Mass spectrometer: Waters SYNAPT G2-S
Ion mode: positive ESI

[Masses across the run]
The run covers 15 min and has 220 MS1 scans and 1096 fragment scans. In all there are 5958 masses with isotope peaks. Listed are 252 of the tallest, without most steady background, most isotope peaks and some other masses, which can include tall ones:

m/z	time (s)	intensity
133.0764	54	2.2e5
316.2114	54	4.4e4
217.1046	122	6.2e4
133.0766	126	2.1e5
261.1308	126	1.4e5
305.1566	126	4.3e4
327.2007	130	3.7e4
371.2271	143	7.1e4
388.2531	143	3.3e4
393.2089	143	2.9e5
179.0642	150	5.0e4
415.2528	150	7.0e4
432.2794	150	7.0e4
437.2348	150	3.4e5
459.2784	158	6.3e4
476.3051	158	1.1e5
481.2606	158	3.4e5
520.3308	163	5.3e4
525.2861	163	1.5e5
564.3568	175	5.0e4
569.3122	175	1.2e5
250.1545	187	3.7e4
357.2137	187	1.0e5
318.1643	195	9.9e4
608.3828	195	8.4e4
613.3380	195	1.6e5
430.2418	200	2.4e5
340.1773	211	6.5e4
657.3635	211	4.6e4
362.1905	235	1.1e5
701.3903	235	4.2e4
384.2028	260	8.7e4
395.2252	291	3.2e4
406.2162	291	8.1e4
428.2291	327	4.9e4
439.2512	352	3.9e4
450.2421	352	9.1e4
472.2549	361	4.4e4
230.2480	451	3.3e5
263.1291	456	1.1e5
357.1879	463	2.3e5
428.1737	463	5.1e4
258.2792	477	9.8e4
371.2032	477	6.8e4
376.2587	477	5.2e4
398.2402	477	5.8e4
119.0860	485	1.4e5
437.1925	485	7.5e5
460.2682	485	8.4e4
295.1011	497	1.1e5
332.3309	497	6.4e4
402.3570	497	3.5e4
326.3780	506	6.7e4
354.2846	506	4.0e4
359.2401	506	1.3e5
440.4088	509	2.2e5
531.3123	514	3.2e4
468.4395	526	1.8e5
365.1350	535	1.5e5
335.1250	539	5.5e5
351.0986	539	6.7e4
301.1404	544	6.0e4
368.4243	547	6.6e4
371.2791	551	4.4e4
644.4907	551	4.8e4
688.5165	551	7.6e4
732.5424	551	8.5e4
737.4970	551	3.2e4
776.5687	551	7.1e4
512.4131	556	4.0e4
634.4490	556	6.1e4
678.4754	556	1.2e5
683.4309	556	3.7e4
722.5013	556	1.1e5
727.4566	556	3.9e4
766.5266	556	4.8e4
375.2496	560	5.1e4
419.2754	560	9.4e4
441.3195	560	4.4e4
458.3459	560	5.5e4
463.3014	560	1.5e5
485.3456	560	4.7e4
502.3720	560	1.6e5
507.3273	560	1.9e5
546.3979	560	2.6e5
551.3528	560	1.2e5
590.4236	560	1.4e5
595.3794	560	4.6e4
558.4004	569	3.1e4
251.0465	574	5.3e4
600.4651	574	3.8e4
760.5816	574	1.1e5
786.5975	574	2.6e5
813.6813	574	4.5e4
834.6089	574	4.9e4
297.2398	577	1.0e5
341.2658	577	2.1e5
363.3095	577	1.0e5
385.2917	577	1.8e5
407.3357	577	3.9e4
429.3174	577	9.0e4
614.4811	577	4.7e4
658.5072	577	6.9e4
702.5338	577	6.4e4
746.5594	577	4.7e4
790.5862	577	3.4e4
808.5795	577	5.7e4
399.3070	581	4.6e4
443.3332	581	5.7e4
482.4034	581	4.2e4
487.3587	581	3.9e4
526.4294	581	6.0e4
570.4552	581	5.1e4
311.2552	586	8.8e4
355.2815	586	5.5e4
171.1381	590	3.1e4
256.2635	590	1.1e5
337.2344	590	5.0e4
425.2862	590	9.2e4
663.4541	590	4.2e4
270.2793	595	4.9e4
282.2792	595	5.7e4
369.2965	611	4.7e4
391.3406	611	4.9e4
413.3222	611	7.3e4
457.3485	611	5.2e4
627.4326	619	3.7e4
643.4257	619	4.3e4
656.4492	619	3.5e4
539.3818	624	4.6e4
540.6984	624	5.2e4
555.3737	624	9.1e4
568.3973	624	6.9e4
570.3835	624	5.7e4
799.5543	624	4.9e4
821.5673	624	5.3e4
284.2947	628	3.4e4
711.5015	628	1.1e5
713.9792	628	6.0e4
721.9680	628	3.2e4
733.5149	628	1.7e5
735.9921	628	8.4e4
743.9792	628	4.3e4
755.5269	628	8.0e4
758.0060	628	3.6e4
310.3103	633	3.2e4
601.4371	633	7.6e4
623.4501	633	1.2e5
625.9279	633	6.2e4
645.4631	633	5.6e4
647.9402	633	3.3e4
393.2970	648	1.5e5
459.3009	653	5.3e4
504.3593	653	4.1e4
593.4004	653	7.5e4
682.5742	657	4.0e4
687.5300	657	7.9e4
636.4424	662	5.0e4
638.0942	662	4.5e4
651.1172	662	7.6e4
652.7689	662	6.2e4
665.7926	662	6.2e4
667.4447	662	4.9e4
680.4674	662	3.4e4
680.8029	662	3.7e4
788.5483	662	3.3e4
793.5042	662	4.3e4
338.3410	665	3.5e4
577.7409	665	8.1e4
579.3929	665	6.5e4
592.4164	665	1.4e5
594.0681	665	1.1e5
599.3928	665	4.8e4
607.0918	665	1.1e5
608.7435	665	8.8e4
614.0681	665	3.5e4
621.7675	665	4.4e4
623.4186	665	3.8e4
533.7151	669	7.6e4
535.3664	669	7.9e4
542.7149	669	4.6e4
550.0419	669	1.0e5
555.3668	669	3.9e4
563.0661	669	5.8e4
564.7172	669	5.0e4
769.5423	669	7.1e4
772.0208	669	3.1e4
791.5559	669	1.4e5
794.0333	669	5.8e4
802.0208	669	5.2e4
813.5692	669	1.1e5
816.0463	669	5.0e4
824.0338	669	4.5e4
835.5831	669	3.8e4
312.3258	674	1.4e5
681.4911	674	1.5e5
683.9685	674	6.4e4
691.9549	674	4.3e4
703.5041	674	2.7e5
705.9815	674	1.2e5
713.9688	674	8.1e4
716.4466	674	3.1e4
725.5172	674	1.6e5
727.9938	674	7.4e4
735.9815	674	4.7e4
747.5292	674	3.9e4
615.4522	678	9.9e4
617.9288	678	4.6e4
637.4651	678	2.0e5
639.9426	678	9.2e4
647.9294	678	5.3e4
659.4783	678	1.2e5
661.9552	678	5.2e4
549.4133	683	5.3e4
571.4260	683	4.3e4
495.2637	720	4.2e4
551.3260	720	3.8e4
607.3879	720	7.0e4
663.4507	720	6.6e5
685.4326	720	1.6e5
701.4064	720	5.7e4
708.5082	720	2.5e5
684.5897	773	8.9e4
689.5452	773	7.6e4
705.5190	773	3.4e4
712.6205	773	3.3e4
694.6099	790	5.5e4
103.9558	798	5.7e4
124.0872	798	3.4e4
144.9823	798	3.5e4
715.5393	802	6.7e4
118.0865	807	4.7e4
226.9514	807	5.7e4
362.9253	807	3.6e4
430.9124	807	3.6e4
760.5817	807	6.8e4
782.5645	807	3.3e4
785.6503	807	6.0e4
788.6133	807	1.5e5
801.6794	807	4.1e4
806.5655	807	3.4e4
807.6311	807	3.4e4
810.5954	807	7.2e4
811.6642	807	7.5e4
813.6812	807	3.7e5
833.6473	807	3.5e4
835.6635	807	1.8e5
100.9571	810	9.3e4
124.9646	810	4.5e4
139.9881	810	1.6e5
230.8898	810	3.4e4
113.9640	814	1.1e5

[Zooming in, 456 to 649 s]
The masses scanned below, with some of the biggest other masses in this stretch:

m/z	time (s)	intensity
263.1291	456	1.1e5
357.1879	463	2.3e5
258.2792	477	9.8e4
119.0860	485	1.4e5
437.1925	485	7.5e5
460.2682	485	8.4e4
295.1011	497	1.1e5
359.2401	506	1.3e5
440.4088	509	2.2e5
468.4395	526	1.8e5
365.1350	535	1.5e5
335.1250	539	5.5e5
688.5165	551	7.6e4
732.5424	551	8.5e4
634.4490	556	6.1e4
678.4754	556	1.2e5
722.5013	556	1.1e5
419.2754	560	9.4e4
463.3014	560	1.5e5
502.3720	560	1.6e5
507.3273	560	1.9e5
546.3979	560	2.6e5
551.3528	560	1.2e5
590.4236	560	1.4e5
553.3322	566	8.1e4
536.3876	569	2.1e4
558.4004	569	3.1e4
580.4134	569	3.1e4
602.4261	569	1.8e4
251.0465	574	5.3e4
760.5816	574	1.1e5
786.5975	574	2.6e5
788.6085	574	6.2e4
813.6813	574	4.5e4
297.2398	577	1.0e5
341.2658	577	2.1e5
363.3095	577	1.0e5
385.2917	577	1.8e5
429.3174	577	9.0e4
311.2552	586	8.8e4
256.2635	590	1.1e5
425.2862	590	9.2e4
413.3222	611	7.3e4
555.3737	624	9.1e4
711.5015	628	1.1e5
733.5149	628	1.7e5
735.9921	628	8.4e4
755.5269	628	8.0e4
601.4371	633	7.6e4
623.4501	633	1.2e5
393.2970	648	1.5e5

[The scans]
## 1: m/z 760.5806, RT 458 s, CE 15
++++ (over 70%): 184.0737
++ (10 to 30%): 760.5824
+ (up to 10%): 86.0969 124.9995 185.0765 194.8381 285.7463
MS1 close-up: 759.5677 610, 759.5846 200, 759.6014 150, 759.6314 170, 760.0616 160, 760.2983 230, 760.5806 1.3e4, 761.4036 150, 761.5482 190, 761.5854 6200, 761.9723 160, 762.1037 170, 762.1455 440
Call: Peaks explained: 184.0737 C5H15NO4P+, 124.9995 C2H6O4P+, 86.0969 C5H12N+. [M+H]+ of PC 34:1, C42H82NO8P (rule-based lipid annotation).

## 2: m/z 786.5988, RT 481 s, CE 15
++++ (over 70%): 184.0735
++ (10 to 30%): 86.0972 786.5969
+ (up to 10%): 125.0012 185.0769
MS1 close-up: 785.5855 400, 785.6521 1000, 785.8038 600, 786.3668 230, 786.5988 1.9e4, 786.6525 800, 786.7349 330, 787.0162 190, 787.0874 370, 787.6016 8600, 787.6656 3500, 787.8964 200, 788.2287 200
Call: Fragments are those of a phosphatidylcholine. Mass fits PC 36:2, C44H84NO8P, as [M+H]+.

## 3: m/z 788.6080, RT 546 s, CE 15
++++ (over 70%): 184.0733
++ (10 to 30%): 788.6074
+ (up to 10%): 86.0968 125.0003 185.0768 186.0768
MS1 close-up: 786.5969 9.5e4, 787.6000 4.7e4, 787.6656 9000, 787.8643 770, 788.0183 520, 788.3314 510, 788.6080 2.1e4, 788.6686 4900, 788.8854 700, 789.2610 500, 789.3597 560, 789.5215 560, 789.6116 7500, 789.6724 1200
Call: Lipid PC 36:1 (C44H86NO8P, [M+H]+); chains and positions are not fixed.

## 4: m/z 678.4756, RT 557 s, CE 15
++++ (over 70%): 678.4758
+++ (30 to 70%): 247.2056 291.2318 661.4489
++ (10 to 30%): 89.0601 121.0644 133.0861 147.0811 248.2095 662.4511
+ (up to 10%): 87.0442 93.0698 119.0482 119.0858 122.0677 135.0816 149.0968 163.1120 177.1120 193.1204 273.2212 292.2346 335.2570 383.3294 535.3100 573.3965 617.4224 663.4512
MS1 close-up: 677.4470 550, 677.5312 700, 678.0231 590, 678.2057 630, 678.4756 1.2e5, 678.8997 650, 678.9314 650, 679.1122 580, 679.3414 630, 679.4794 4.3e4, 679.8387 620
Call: Composition C35H68NO11+; not identified further.

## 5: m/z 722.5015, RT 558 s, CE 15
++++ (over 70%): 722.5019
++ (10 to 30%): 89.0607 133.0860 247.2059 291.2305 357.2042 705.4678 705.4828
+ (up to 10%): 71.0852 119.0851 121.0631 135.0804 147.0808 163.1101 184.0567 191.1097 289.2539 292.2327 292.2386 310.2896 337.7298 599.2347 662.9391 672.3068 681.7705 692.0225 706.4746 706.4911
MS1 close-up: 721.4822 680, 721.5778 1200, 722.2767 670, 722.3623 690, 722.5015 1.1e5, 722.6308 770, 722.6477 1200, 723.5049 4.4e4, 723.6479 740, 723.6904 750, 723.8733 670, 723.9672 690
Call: Assigned product ions: 357.2042 C22H29O4+, 89.0607 C4H9O2+. Best ion formula, uncertain: C37H72NO12+.

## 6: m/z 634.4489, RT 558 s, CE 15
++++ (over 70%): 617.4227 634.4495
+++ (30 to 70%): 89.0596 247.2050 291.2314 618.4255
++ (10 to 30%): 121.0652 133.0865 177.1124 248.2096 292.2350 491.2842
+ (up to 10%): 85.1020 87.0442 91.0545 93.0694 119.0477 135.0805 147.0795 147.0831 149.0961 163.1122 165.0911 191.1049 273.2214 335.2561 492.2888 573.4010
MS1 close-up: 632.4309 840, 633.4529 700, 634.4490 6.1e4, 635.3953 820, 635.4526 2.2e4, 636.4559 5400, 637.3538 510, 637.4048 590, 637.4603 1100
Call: Composition C33H64NO10+; not identified further.

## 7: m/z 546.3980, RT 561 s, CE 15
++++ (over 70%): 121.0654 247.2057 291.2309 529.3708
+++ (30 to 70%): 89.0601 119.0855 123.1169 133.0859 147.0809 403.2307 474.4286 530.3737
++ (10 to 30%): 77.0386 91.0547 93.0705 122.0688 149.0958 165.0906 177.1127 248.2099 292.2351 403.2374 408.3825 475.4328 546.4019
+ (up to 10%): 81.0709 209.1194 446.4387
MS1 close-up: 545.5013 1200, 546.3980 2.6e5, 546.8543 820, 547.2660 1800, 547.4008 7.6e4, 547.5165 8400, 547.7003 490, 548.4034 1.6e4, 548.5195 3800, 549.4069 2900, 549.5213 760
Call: [M+NH4]+ of C29H52O8; a weak lead is CCCCCCCCCc1ccc(OCCOCCOCCOCCOCCOCCOCCO)cc1 or something close to it.
Possible structures for C29H52O8 [M+NH4]+ (probability): CCCCCCCCCc1ccc(OCCOCCOCCOCCOCCOCCOCCO)cc1, p=35% | CCCCCCC(C)(C)c1ccc(OCCOCCOCCOCCOCCOCCOCCO)cc1, p=4% | not listed, p=61%

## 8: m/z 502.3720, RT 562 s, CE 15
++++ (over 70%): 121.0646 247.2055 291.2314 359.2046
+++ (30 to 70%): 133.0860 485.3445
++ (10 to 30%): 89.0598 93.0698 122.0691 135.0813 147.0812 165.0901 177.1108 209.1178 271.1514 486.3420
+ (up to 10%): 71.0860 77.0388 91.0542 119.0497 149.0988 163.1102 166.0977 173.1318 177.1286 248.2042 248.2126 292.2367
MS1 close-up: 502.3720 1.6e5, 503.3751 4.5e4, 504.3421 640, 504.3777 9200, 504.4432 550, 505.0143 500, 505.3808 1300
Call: [M+NH4]+ of C27H48O7; a weak lead is CCCCCCCCCc1ccc(OCCOCCOCCOCCOCCOCCO)cc1 or something close to it. Class: Benzene and substituted derivatives.
Possible structures for C27H48O7 [M+NH4]+ (probability): CCCCCCCCCc1ccc(OCCOCCOCCOCCOCCOCCO)cc1, p=37% | CCCCCCC(C)(C)c1ccc(OCCOCCOCCOCCOCCOCCO)cc1, p=29% | CCC(C)CCC(CC)c1ccc(OCCOCCOCCOCCOCCOCCO)cc1, p=4% | not listed, p=30%

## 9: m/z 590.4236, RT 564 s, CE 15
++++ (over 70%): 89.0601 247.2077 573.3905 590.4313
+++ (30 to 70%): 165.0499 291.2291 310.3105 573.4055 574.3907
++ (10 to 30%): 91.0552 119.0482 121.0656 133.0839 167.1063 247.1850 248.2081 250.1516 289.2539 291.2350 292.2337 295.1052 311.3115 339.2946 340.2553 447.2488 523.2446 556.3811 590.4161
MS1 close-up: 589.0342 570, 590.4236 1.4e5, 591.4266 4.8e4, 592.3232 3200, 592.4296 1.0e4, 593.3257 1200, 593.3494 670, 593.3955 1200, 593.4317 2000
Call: Best ion formula, uncertain: C31H60NO9+. A better scan would help confirm this.

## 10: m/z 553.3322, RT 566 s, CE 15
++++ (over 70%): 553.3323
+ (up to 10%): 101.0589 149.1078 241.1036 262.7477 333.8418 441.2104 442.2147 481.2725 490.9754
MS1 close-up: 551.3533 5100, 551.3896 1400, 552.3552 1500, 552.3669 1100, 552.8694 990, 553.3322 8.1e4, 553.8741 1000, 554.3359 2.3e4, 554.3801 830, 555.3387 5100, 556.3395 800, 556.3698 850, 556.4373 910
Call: Best ion formula, uncertain: C28H50NaO9+. A better scan would help confirm this.

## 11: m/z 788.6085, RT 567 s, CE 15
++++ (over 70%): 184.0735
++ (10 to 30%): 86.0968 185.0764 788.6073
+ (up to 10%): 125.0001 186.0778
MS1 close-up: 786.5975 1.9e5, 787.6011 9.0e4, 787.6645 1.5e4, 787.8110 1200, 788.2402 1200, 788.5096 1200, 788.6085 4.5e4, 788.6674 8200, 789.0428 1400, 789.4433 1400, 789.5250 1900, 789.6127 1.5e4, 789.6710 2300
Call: Lipid PC 36:1 (C44H86NO8P, [M+H]+); chains and positions are not fixed.

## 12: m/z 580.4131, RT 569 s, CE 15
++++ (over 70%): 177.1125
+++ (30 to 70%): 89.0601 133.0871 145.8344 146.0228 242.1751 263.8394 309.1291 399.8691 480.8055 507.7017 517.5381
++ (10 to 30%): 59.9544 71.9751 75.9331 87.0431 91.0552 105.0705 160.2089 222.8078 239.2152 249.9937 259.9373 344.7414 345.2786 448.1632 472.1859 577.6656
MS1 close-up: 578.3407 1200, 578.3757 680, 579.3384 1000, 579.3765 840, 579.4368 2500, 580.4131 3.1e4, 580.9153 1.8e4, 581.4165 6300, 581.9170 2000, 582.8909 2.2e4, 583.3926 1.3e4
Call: Likely multiply charged ion. Another ion of the same compound would help confirm this.

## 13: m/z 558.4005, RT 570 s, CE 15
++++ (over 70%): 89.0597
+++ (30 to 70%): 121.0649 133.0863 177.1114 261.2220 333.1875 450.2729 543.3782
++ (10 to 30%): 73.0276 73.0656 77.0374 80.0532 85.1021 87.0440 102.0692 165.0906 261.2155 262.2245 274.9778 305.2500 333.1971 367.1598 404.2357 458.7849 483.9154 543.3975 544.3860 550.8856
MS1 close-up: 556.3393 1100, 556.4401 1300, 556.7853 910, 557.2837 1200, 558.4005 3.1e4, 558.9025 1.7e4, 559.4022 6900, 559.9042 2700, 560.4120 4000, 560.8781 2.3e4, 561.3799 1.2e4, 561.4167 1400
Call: Likely multiply charged ion. Another ion of the same compound would help confirm this.

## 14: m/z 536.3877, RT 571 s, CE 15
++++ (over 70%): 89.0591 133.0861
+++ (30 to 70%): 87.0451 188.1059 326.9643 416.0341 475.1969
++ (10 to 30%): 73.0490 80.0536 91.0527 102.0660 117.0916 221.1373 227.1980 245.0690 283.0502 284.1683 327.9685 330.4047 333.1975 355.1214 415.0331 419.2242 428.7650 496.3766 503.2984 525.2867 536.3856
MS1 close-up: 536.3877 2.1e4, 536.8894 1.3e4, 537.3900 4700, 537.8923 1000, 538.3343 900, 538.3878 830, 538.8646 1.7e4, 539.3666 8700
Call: Likely multiply charged ion. Another ion of the same compound would help confirm this.

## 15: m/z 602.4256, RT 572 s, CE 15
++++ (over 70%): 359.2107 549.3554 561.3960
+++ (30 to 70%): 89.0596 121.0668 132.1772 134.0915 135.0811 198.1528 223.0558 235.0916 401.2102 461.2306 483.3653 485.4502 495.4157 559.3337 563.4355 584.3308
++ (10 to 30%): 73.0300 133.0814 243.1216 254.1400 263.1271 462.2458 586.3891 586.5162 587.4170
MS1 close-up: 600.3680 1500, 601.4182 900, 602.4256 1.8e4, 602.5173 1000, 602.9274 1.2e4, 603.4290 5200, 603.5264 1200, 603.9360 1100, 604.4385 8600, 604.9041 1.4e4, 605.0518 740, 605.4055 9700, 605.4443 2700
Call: Unknown. The spectrum may be mixed.

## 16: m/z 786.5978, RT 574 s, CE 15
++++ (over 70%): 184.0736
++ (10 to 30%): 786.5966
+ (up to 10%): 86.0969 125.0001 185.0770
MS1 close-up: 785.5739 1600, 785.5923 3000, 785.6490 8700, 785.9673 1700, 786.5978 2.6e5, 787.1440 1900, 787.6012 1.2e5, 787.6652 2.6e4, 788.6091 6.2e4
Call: Composition C44H85NO8P+; not identified further. Class: Glycerophospholipids.

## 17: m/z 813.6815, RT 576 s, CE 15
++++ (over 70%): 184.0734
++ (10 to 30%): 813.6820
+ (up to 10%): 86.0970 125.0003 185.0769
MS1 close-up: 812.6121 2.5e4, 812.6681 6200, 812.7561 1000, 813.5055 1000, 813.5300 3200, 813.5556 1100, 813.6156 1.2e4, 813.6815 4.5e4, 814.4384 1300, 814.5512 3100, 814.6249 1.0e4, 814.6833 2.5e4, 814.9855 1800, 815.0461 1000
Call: Fragments are those of a sphingomyelin. Mass fits SM 42:2;O2, C47H93N2O6P, as [M+H]+.

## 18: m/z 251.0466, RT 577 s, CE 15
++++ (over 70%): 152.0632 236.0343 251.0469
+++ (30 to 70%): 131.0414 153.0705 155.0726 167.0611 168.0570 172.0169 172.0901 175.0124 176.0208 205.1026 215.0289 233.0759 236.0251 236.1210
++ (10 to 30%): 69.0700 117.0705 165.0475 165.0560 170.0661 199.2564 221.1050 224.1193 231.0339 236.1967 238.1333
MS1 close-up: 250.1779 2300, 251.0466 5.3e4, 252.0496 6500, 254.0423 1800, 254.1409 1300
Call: Precursor loses C3H2O3 to 165.0475, H3PO4 to 153.0705.

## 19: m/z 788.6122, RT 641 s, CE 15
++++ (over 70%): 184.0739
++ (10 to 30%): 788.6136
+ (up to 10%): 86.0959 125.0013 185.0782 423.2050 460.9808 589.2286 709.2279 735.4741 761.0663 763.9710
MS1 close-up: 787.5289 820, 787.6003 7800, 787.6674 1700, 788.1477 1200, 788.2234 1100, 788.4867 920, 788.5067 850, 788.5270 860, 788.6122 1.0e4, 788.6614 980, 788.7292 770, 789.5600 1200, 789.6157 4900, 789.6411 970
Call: Tentatively the lipid PC 36:1 (C44H86NO8P, [M+H]+). The call may need more than this one scan. The spectrum may be mixed.

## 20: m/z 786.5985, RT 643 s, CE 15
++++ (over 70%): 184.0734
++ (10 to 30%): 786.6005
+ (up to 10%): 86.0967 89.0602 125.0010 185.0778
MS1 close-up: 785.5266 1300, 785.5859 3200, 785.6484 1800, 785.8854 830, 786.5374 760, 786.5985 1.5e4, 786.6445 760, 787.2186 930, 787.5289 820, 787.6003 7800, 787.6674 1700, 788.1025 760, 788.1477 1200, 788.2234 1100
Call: Composition C44H85NO8P+; not identified further.

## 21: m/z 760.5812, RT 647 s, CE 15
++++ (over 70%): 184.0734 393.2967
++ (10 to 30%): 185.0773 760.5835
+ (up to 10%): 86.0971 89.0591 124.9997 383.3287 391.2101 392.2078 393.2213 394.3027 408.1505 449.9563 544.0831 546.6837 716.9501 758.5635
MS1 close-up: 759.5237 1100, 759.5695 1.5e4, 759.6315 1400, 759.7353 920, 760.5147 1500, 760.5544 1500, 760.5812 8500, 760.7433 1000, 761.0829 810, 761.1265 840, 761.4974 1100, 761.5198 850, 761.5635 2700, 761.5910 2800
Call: Assigned product ions: 383.3287 C27H43O+, 184.0734 C5H15NO4P+, 124.9997 C2H6O4P+, 86.0971 C5H12N+. Composition C42H83NO8P+; not identified further. The spectrum may be mixed.

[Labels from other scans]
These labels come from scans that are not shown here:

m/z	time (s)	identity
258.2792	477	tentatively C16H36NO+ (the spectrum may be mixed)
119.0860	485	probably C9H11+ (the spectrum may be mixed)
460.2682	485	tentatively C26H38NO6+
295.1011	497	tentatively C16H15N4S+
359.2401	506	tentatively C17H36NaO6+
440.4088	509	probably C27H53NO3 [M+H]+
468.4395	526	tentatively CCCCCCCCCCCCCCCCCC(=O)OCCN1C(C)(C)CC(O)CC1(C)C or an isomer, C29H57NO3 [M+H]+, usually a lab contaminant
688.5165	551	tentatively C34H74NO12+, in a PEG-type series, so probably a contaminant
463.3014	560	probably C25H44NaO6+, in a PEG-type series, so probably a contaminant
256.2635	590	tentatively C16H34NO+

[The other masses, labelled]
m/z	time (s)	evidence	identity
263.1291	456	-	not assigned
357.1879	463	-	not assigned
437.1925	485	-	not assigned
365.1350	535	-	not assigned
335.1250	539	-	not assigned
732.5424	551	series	probably a PEG-type polymer or detergent, one of a series with steps of C2H4O
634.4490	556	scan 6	C33H64NO10+, in a PEG-type series, so probably a contaminant
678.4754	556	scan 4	C35H68NO11+, in a PEG-type series, so probably a contaminant
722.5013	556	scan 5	tentatively C37H72NO12+, in a PEG-type series, so probably a contaminant
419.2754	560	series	probably a PEG-type polymer or detergent, one of a series with steps of C2H4O
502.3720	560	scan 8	tentatively CCCCCCCCCc1ccc(OCCOCCOCCOCCOCCOCCO)cc1 or an isomer, C27H48O7 [M+NH4]+, usually a lab contaminant
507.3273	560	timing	probably [M+Na]+ of the molecule that gives 502.3720 (tentatively CCCCCCCCCc1ccc(OCCOCCOCCOCCOCCOCCO)cc1 or an isomer), usually a lab contaminant
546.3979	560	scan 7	tentatively CCCCCCCCCc1ccc(OCCOCCOCCOCCOCCOCCOCCO)cc1 or an isomer, C29H52O8 [M+NH4]+, usually a lab contaminant
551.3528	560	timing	probably [M+Na]+ of the molecule that gives 546.3979 (tentatively CCCCCCCCCc1ccc(OCCOCCOCCOCCOCCOCCOCCO)cc1 or an isomer), usually a lab contaminant
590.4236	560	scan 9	tentatively C31H60NO9+, in a PEG-type series, so probably a contaminant
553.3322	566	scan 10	tentatively C28H50NaO9+
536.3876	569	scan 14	probably a multiply charged ion, in a PEG-type series, so probably a contaminant
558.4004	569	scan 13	probably a multiply charged ion, in a PEG-type series, so probably a contaminant
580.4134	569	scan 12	probably a multiply charged ion, in a PEG-type series, so probably a contaminant
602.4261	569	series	probably a PEG-type polymer or detergent, one of a series with steps of C2H4O
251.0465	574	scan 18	not assigned
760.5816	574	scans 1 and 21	PC 34:1, C42H82NO8P [M+H]+
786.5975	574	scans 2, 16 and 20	PC 36:2, C44H84NO8P [M+H]+
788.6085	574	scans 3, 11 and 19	PC 36:1, C44H86NO8P [M+H]+
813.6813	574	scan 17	SM 42:2;O2, C47H93N2O6P [M+H]+
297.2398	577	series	probably a PEG-type polymer or detergent, one of a series with steps of C2H4O
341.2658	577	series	probably a PEG-type polymer or detergent, one of a series with steps of C2H4O
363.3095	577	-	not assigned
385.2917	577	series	probably a PEG-type polymer or detergent, one of a series with steps of C2H4O
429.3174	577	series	probably a PEG-type polymer or detergent, one of a series with steps of C2H4O
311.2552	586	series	probably a PEG-type polymer or detergent, one of a series with steps of C2H4O
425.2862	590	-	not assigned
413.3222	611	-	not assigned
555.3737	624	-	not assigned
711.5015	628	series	probably a PEG-type polymer or detergent, one of a series with steps of C2H4O
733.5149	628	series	probably a PEG-type polymer or detergent, one of a series with steps of C2H4O
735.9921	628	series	probably a PEG-type polymer or detergent, one of a series with steps of C2H4O
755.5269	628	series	probably a PEG-type polymer or detergent, one of a series with steps of C2H4O
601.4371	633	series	probably a PEG-type polymer or detergent, one of a series with steps of C2H4O
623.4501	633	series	probably a PEG-type polymer or detergent, one of a series with steps of C2H4O
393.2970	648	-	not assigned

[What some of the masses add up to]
- At 560 s, 2 masses probably come from one molecule, tentatively CCCCCCCCCc1ccc(OCCOCCOCCOCCOCCOCCOCCO)cc1 or an isomer (C29H52O8), usually a lab contaminant: 546.3979 [M+NH4]+ and 551.3528 [M+Na]+.
- At 560 s, 2 masses probably come from one molecule, tentatively CCCCCCCCCc1ccc(OCCOCCOCCOCCOCCOCCO)cc1 or an isomer (C27H48O7), usually a lab contaminant: 502.3720 [M+NH4]+ and 507.3273 [M+Na]+.